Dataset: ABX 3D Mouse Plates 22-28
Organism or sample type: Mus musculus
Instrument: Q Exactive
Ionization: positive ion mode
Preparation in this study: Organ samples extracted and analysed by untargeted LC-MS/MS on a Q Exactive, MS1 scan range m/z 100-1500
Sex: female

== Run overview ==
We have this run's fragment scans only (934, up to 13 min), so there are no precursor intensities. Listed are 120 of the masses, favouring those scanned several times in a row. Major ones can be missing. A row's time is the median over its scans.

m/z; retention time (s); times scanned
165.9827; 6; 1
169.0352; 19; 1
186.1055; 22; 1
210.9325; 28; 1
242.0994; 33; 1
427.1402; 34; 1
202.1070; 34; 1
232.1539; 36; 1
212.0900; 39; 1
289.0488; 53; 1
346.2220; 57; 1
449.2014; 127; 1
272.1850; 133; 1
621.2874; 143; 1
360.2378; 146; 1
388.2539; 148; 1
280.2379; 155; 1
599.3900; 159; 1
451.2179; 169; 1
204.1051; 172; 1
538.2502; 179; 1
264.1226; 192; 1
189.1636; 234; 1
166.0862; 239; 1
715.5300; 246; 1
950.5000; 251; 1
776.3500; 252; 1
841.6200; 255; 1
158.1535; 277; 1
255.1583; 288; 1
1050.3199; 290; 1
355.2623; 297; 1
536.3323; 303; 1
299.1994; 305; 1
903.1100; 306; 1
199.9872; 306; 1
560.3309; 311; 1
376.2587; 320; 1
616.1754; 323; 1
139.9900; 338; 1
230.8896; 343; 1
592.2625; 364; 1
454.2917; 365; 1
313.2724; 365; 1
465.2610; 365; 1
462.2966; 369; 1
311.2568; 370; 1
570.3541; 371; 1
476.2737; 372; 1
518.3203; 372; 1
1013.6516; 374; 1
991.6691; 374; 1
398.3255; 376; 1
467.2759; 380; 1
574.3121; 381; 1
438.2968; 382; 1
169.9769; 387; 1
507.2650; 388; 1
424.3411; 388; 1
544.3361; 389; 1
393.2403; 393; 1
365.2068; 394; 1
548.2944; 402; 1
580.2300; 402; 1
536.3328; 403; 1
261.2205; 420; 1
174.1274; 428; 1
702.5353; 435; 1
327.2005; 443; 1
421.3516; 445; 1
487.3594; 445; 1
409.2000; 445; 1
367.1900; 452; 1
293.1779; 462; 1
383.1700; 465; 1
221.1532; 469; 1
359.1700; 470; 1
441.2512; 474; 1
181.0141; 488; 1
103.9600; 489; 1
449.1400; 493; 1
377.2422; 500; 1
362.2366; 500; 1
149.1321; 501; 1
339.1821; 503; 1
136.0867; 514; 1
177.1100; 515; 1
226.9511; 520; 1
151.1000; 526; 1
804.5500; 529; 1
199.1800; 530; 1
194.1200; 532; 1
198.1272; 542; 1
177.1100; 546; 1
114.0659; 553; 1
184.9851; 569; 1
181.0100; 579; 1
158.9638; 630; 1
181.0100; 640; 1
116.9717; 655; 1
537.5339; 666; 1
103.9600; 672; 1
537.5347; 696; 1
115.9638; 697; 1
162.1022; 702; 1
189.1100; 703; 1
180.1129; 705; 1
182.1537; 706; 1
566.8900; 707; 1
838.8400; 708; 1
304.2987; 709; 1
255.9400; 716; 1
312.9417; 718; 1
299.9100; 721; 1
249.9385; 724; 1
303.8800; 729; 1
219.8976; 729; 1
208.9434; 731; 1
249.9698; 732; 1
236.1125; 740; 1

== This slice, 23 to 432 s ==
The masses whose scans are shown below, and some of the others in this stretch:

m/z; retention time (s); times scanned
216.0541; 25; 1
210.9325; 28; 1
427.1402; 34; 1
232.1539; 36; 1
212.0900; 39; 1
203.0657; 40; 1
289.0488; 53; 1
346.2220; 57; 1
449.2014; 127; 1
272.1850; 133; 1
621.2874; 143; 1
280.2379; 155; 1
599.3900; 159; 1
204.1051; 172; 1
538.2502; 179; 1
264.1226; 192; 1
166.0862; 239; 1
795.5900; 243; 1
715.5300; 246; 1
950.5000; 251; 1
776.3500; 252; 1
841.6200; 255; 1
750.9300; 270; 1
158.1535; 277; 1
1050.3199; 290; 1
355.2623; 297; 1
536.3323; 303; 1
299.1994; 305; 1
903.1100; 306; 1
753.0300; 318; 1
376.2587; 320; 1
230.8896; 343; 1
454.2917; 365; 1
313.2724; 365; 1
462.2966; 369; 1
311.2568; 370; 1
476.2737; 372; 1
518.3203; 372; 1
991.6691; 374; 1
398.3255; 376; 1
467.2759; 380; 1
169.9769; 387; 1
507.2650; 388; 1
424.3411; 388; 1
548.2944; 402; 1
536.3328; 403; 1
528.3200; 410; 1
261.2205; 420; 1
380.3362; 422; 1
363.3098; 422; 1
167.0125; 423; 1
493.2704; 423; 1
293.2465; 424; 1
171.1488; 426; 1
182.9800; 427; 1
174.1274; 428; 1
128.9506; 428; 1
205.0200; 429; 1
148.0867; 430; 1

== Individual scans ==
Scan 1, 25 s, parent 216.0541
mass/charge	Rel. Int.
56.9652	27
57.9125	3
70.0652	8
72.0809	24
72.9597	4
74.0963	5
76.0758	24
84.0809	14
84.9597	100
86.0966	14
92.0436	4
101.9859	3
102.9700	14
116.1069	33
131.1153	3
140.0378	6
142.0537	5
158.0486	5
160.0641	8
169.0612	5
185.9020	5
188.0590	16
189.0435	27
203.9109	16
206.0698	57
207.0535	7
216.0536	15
Likely calcium adduct ion: CaC7H14NO4+.

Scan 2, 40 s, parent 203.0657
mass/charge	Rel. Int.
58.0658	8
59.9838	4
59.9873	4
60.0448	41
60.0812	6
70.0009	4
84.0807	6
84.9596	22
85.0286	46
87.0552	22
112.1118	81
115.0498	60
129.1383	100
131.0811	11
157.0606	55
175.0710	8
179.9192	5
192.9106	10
The ion is C7H11N2O5+. This scan alone may not settle the call.
Fragment ions: 58.0658 C3H8N+; 60.0448 C2H6NO+; 84.0807 C5H10N+; 85.0286 C4H5O2+; 87.0552 C3H7N2O+; 115.0498 C4H7N2O2+; 131.0811 C5H11N2O2+; 157.0606 C6H9N2O3+; 175.0710 C6H11N2O4+

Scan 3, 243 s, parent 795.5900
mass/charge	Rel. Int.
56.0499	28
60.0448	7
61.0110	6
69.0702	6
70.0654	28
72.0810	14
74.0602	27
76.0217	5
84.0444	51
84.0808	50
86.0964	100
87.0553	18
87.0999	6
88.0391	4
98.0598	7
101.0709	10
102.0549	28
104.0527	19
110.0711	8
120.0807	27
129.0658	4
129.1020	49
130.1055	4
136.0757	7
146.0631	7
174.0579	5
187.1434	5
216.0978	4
Fragments with one fitting formula: 136.0757 C8H10NO+, 129.1020 C6H13N2O+, 120.0807 C8H10N+, 110.0711 C5H8N3+, 102.0549 C4H8NO2+, 101.0709 C4H9N2O+, 98.0598 C5H8NO+, 87.0553 C3H7N2O+, 86.0964 C5H12N+, 84.0808 C5H10N+, 84.0444 C4H6NO+, 74.0602 C3H8NO+, 72.0810 C4H10N+, 70.0654 C4H8N+, 69.0702 C5H9+, 60.0448 C2H6NO+, 56.0499 C3H6N+.

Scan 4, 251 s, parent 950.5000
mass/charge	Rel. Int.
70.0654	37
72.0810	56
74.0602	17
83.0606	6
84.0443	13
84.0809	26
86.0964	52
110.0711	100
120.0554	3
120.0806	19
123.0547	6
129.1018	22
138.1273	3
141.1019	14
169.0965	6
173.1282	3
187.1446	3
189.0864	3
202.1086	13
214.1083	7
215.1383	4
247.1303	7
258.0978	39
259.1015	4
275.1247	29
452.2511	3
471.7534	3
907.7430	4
Best ion formula, uncertain: C52H68N7O10+.
Fragment ions: 70.0654 C4H8N+; 72.0810 C4H10N+; 74.0602 C3H8NO+; 83.0606 C4H7N2+; 84.0443 C4H6NO+; 84.0809 C5H10N+; 86.0964 C5H12N+; 110.0711 C5H8N3+; 120.0806 C8H10N+; 123.0547 C6H7N2O+; 129.1018 C6H13N2O+; 141.1019 C7H13N2O+; 169.0965 C8H13N2O2+; 202.1086 C10H12N5+; 214.1083 C11H12N5+; 215.1383 C10H19N2O3+; 247.1303 C11H15N6O+; 275.1247 C12H15N6O2+

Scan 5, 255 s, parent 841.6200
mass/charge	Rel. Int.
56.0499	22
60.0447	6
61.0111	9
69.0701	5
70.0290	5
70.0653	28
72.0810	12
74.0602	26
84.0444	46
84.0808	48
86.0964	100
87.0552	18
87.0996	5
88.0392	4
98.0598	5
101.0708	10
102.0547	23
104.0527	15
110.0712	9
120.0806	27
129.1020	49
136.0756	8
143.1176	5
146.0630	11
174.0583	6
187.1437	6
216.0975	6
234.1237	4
Fragments with one fitting formula: 136.0756 C8H10NO+, 129.1020 C6H13N2O+, 120.0806 C8H10N+, 110.0712 C5H8N3+, 102.0547 C4H8NO2+, 101.0708 C4H9N2O+, 98.0598 C5H8NO+, 87.0552 C3H7N2O+, 86.0964 C5H12N+, 84.0808 C5H10N+, 84.0444 C4H6NO+, 74.0602 C3H8NO+, 72.0810 C4H10N+, 70.0653 C4H8N+, 70.0290 C3H4NO+, 69.0701 C5H9+, 60.0447 C2H6NO+, 56.0499 C3H6N+.

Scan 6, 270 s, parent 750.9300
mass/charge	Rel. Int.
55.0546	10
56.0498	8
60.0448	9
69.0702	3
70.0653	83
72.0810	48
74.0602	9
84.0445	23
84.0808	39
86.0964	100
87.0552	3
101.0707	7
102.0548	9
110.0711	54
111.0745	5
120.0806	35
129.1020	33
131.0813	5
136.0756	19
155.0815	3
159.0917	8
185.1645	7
Fragments with one fitting formula: 159.0917 C10H11N2+, 136.0756 C8H10NO+, 131.0813 C5H11N2O2+, 129.1020 C6H13N2O+, 120.0806 C8H10N+, 110.0711 C5H8N3+, 102.0548 C4H8NO2+, 101.0707 C4H9N2O+, 86.0964 C5H12N+, 84.0808 C5H10N+, 84.0445 C4H6NO+, 74.0602 C3H8NO+, 72.0810 C4H10N+, 70.0653 C4H8N+, 60.0448 C2H6NO+, 56.0498 C3H6N+, 55.0546 C4H7+.

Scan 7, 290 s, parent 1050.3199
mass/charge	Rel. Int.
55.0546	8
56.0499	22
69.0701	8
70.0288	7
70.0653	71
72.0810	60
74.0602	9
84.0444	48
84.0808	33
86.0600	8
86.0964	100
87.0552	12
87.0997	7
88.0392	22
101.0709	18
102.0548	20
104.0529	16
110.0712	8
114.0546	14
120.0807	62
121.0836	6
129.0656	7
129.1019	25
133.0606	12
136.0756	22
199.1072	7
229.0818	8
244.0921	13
Fragments with one fitting formula: 136.0756 C8H10NO+, 129.1019 C6H13N2O+, 129.0656 C5H9N2O2+, 120.0807 C8H10N+, 114.0546 C5H8NO2+, 110.0712 C5H8N3+, 102.0548 C4H8NO2+, 101.0709 C4H9N2O+, 88.0392 C3H6NO2+, 87.0552 C3H7N2O+, 86.0964 C5H12N+, 86.0600 C4H8NO+, 84.0808 C5H10N+, 84.0444 C4H6NO+, 74.0602 C3H8NO+, 72.0810 C4H10N+, 70.0653 C4H8N+, 70.0288 C3H4NO+, 69.0701 C5H9+, 56.0499 C3H6N+, 55.0546 C4H7+.

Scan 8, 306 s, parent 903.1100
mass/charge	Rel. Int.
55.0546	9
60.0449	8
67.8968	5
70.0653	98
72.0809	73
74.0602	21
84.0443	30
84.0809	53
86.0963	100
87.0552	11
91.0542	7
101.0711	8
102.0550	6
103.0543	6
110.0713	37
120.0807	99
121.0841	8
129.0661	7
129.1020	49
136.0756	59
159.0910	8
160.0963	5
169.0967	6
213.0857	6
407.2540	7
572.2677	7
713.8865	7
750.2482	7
Fragments with one fitting formula: 169.0967 C8H13N2O2+, 160.0963 C7H14NO3+, 159.0910 C10H11N2+, 136.0756 C8H10NO+, 129.1020 C6H13N2O+, 129.0661 C5H9N2O2+, 120.0807 C8H10N+, 110.0713 C5H8N3+, 103.0543 C8H7+, 102.0550 C4H8NO2+, 101.0711 C4H9N2O+, 91.0542 C7H7+, 87.0552 C3H7N2O+, 86.0963 C5H12N+, 84.0809 C5H10N+, 84.0443 C4H6NO+, 74.0602 C3H8NO+, 72.0809 C4H10N+, 70.0653 C4H8N+, 60.0449 C2H6NO+, 55.0546 C4H7+.

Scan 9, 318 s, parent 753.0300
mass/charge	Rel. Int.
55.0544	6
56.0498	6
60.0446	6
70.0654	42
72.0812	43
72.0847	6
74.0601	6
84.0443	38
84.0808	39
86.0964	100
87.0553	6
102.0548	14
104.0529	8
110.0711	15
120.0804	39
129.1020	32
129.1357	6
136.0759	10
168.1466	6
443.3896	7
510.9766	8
Fragments with one fitting formula: 136.0759 C8H10NO+, 129.1020 C6H13N2O+, 120.0804 C8H10N+, 110.0711 C5H8N3+, 102.0548 C4H8NO2+, 87.0553 C3H7N2O+, 86.0964 C5H12N+, 84.0808 C5H10N+, 84.0443 C4H6NO+, 74.0601 C3H8NO+, 72.0812 C4H10N+, 70.0654 C4H8N+, 60.0446 C2H6NO+, 56.0498 C3H6N+, 55.0544 C4H7+.

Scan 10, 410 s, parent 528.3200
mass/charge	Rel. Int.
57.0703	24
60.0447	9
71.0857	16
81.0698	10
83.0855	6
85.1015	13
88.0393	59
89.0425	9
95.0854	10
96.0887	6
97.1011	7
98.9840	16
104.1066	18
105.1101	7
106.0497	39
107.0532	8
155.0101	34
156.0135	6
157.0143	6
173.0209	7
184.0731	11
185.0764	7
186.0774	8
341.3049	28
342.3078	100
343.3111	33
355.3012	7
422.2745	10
The ion is C24H49NO9P+. Class: Glycerophospholipids. What was isolated is the M+2 isotope of that ion.

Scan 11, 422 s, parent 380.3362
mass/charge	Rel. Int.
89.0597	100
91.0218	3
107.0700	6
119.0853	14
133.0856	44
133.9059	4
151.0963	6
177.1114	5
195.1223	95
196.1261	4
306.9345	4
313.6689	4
Tentatively 3,6,9,12-Tetraoxatetracosan-1-ol, CCCCCCCCCCCCOCCOCCOCCOCCO or a related isomer (C20H42O5, [M+NH4]+).
Fragment ions: 107.0700 C4H11O3+; 119.0853 C9H11+; 151.0963 C6H15O4+; 195.1223 C8H19O5+

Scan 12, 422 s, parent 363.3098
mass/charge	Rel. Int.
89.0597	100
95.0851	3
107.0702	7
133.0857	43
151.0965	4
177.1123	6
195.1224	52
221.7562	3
Appears at about the same time as scan 11, and together they fit one molecule, C20H42O5, as [M+NH4]+ there and [M+H]+ here. Tentatively 3,6,9,12-Tetraoxatetracosan-1-ol, CCCCCCCCCCCCOCCOCCOCCOCCO or a related isomer (C20H42O5, [M+H]+).
Fragment ions: 107.0702 C4H11O3+; 151.0965 C6H15O4+; 195.1224 C8H19O5+

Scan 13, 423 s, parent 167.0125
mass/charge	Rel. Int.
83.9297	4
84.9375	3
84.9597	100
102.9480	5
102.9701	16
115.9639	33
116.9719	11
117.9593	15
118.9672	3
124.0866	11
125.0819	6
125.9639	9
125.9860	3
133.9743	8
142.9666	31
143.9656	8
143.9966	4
Reads as inorganic or metal-containing ion.

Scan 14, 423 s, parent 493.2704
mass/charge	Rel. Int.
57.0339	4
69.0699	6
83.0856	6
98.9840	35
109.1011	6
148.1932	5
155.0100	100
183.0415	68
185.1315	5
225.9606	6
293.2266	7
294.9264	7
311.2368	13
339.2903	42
Best ion formula, uncertain: C27H42O6P+. This ion alone may not settle the call.
Fragment ions: 69.0699 C5H9+; 83.0856 C6H11+; 98.9840 H4O4P+; 109.1011 C8H13+; 155.0100 C3H8O5P+; 183.0415 C5H12O5P+; 185.1315 C14H17+; 293.2266 C22H29+; 311.2368 C22H31O+

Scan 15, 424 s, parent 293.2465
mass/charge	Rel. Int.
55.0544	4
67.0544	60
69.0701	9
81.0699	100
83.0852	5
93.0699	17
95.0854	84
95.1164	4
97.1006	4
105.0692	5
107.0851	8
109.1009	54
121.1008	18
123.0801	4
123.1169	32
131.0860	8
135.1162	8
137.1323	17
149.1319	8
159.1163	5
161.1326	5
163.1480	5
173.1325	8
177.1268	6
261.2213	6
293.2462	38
Tentatively the lipid FA 18:3 methyl ester (C19H32O2, [M+H]+).
Fragment ions: 55.0544 C4H7+; 67.0544 C5H7+; 69.0701 C5H9+; 81.0699 C6H9+; 83.0852 C6H11+; 93.0699 C7H9+; 95.0854 C7H11+; 97.1006 C7H13+; 105.0692 C8H9+; 107.0851 C8H11+; 109.1009 C8H13+; 121.1008 C9H13+; 123.0801 C8H11O+; 123.1169 C9H15+; 131.0860 C10H11+; 135.1162 C10H15+; 137.1323 C10H17+; 149.1319 C11H17+; 159.1163 C12H15+; 161.1326 C12H17+; 163.1480 C12H19+; 177.1268 C12H17O+; 261.2213 C18H29O+; 293.2462 C19H33O2+ precursor

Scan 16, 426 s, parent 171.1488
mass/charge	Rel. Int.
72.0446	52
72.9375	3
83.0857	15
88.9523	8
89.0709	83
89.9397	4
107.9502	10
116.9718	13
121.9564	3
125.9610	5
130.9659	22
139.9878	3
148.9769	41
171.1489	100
[M+H]+ of C9H18N2O; best candidate, uncertain: 3-Cyclohexyl-1,1-dimethylurea, CN(C)C(=O)NC1CCCCC1.
Ranked candidates for C9H18N2O [M+H]+: 3-Cyclohexyl-1,1-dimethylurea, CN(C)C(=O)NC1CCCCC1: 58%; other: 42%
Fragment ions: 72.0446 C3H6NO+; 83.0857 C6H11+; 89.0709 C3H9N2O+; 171.1489 C9H19N2O+ precursor

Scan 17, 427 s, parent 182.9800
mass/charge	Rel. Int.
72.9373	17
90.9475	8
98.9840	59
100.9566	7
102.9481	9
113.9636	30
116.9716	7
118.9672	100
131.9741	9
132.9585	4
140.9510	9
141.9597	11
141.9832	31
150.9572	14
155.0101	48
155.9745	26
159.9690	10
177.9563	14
Reads as inorganic or metal-containing ion.

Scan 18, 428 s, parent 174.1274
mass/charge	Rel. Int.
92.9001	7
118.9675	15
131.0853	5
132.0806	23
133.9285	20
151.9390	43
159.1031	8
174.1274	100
Ion C12H16N+, likely [M+H]+ of C12H15N; structure open.

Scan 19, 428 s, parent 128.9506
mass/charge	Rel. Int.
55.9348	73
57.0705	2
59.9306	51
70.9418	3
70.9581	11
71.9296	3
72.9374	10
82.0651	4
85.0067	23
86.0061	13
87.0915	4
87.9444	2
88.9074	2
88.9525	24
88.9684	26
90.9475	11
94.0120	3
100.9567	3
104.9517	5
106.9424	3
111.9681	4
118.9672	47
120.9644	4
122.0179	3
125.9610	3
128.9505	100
Reads as inorganic or metal-containing ion.

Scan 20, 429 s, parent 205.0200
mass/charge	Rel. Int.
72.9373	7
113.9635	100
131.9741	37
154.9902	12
Reads as inorganic or metal-containing ion.

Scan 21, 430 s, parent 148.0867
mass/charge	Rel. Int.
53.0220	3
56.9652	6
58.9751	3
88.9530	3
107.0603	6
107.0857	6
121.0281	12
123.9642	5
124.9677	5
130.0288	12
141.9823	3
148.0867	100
The ion is C8H10N3+. This scan alone may not settle the call.

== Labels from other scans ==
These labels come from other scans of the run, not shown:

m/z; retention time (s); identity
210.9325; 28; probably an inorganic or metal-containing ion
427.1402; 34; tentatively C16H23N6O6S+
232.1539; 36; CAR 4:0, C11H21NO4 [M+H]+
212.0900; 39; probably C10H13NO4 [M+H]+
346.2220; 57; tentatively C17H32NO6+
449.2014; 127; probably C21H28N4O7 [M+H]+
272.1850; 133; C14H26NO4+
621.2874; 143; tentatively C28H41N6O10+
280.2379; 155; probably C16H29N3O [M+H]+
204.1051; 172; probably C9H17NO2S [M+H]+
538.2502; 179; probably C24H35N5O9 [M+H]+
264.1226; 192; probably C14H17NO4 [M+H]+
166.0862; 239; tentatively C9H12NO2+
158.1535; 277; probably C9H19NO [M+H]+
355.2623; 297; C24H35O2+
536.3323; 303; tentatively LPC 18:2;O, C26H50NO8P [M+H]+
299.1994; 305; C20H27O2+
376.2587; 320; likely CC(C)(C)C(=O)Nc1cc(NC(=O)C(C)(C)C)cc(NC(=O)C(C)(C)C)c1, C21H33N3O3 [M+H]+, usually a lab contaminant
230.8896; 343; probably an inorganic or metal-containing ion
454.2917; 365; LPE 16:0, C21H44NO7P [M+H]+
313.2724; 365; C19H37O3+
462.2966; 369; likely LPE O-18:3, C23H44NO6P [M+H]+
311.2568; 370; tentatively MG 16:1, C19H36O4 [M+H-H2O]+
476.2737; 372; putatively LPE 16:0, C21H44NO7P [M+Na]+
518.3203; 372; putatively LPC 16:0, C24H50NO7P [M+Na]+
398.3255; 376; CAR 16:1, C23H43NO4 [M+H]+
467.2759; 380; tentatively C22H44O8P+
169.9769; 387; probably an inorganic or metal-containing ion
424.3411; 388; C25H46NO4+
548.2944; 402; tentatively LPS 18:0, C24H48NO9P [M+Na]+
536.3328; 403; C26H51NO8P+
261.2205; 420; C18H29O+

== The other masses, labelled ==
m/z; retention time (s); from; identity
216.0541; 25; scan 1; probably a calcium adduct ion
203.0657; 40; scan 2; probably C7H11N2O5+
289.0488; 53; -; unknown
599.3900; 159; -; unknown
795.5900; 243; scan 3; unknown
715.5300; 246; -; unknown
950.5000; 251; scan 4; tentatively C52H68N7O10+
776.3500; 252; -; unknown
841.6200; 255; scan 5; unknown
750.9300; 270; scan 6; unknown
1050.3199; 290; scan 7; unknown
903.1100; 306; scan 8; unknown
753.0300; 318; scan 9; unknown
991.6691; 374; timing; probably [2M+H]+ of the molecule that gives 518.3203 (putatively LPC 16:0)
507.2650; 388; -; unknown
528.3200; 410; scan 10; perhaps an isotope peak of C24H49NO9P+
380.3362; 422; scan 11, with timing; probably [M+NH4]+ of the molecule that gives 363.3098 (tentatively 3,6,9,12-Tetraoxatetracosan-1-ol or an isomer), usually a lab contaminant
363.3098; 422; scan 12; tentatively 3,6,9,12-Tetraoxatetracosan-1-ol or an isomer, C20H42O5 [M+H]+, usually a lab contaminant
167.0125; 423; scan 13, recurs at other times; probably an inorganic or metal-containing ion (perhaps background, or a peak's tail)
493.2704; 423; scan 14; tentatively C27H42O6P+
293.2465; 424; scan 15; tentatively FA 18:3 methyl ester, C19H32O2 [M+H]+
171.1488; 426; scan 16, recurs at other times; tentatively 3-Cyclohexyl-1,1-dimethylurea, C9H18N2O [M+H]+ (perhaps background, or a peak's tail)
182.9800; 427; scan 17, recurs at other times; probably an inorganic or metal-containing ion (perhaps background, or a peak's tail)
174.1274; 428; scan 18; probably C12H15N [M+H]+
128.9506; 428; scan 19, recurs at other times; probably an inorganic or metal-containing ion (perhaps background, or a peak's tail)
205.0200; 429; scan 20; probably an inorganic or metal-containing ion
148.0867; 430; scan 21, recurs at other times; probably C8H10N3+ (perhaps background, or a peak's tail)

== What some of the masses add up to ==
- At 372 s, 2 masses probably come from one molecule, putatively LPC 16:0 (C24H50NO7P): 518.3203 [M+Na]+ and 991.6691 [2M+H]+.
- At 422 s, 2 masses probably come from one molecule, tentatively 3,6,9,12-Tetraoxatetracosan-1-ol or an isomer (C20H42O5), usually a lab contaminant: 363.3098 [M+H]+ and 380.3362 [M+NH4]+.